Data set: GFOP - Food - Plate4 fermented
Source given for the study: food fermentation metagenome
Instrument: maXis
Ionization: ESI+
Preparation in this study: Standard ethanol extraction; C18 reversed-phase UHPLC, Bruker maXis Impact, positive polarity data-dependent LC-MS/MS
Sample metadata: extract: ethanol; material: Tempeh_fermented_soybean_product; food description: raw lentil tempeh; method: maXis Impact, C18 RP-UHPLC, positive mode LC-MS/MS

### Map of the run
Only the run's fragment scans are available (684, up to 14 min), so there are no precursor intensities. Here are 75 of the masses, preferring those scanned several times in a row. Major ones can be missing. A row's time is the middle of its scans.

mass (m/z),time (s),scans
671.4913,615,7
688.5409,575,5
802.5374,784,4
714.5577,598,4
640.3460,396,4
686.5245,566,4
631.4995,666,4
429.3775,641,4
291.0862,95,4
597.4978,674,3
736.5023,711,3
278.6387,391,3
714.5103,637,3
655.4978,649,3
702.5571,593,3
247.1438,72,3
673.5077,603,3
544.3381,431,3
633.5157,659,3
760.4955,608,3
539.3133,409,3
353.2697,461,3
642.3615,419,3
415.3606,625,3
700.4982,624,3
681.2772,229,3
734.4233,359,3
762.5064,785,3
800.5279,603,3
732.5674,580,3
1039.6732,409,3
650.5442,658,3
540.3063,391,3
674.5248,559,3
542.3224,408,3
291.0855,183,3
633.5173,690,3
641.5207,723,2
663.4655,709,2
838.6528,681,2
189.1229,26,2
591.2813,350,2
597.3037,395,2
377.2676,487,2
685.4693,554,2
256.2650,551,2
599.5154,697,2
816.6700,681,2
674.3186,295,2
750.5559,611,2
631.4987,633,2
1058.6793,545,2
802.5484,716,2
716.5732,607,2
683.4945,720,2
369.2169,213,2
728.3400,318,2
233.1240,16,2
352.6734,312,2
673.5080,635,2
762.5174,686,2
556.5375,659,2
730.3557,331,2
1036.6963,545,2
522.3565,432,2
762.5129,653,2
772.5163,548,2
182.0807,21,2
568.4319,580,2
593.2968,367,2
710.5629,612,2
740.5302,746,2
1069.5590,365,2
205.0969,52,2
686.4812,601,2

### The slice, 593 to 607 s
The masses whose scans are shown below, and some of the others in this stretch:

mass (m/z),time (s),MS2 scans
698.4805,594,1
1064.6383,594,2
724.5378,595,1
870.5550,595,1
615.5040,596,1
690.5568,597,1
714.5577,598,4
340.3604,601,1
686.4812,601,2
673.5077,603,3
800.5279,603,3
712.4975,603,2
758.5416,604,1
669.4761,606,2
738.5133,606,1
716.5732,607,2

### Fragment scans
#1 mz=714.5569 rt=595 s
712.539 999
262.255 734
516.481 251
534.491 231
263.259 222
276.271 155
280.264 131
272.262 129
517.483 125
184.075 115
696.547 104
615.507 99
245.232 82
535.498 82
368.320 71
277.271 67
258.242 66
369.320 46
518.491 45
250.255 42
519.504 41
Best ion formula, uncertain: C40H76NO9+. Likely class: Sphingolipids.

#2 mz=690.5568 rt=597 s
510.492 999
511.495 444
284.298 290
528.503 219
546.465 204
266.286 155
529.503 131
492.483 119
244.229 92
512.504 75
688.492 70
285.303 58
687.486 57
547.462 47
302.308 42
A weak lead: HexCer 32:0;O3, C38H75NO9, [M+H]+.

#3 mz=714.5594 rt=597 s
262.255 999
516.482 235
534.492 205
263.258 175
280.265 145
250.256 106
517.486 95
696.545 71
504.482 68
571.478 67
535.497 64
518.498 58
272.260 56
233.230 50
Best ion formula, uncertain: C40H76NO9+. This scan alone may not settle the call.

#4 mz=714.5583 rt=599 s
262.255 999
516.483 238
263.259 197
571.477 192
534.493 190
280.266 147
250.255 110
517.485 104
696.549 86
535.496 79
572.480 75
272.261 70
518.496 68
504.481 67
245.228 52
Fragments: 534.493 C34H64NO3+, 516.483 C34H62NO2+, 280.266 C18H34NO+, 272.261 C16H34NO2+, 262.255 C18H32N+, 250.255 C17H32N+. A weak lead: HexCer 34:2;O3, C40H75NO9, [M+H]+.

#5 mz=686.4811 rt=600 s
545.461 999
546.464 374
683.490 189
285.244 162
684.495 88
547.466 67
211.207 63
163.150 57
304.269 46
Ion C37H69NO8P+, likely [M+H]+ of C37H68NO8P; structure open. Likely class: Glycerophospholipids.

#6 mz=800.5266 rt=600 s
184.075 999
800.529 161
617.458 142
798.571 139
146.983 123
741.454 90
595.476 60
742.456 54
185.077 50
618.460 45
Ion formula C44H76NNaO8P+; adduct and structure open. Likely class: Glycerophospholipids.

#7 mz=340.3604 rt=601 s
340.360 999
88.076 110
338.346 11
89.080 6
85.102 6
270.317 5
Fragments: 270.317 C18H40N+, 88.076 C4H10NO+, 85.102 C6H13+. Ion C22H46NO+, likely [M+H]+ of C22H45NO; structure open.
Candidates for C22H45NO [M+H]+, with the chance of each: N-octadecylbutanamide, CCCCCCCCCCCCCCCCCCNC(=O)CCC (0.06); 2-methyl-N-octadecylpropanamide, CCCCCCCCCCCCCCCCCCNC(=O)C(C)C (0.04); 4-octadecylmorpholine, CCCCCCCCCCCCCCCCCCN1CCOCC1 (0.03); none of these (0.87)

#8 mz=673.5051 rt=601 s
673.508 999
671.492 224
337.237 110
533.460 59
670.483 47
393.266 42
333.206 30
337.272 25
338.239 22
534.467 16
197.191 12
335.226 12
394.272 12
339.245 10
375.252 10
Best ion formula, uncertain: C39H70NaO7+.

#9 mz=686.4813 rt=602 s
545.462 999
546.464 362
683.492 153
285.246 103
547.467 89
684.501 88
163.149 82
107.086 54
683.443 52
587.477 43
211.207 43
Ion formula C37H69NO8P+; adduct and structure open.

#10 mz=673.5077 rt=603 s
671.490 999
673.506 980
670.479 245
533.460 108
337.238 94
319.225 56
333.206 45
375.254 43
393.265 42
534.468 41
Best ion formula, uncertain: C39H70NaO7+. This scan alone may not settle the call.

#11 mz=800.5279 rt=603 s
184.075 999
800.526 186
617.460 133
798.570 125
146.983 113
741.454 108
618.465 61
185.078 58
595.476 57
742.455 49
Ion formula C44H76NNaO8P+; adduct and structure open. Likely class: Glycerophospholipids.

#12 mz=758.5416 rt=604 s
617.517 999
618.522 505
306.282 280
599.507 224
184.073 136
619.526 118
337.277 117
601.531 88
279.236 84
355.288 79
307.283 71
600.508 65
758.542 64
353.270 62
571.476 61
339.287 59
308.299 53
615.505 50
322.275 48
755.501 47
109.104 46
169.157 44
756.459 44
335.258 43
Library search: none. Formula candidates: C41H76NO11+ 0.29. Losses from the precursor: C2H8NO4P to 617.517.

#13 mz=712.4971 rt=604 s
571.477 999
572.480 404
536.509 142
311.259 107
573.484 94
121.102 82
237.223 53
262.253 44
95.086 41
[M+H]+ of PE 34:4, C39H70NO8P.

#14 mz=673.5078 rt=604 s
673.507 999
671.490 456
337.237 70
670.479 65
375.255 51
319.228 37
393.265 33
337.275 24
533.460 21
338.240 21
Best ion formula, uncertain: C39H70NaO7+. This scan alone may not settle the call.

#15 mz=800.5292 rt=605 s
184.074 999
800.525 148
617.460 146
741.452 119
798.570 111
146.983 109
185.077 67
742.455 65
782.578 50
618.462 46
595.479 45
Ion formula C44H76NNaO8P+; adduct and structure open. Likely class: Glycerophospholipids.

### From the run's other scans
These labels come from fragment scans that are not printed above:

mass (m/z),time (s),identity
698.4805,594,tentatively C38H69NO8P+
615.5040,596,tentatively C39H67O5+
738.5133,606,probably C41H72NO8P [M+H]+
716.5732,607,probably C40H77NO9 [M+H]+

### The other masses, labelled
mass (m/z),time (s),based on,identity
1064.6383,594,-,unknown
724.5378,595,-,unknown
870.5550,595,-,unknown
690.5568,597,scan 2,"tentatively HexCer 32:0;O3, C38H75NO9 [M+H]+"
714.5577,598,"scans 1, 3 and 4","tentatively HexCer 34:2;O3, C40H75NO9 [M+H]+"
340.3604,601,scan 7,probably C22H45NO [M+H]+
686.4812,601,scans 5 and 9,probably C37H68NO8P [M+H]+
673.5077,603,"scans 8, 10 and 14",tentatively C39H70NaO7+
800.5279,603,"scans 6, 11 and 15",C44H76NNaO8P+
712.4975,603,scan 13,"PE 34:4, C39H70NO8P [M+H]+"
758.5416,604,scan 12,unknown
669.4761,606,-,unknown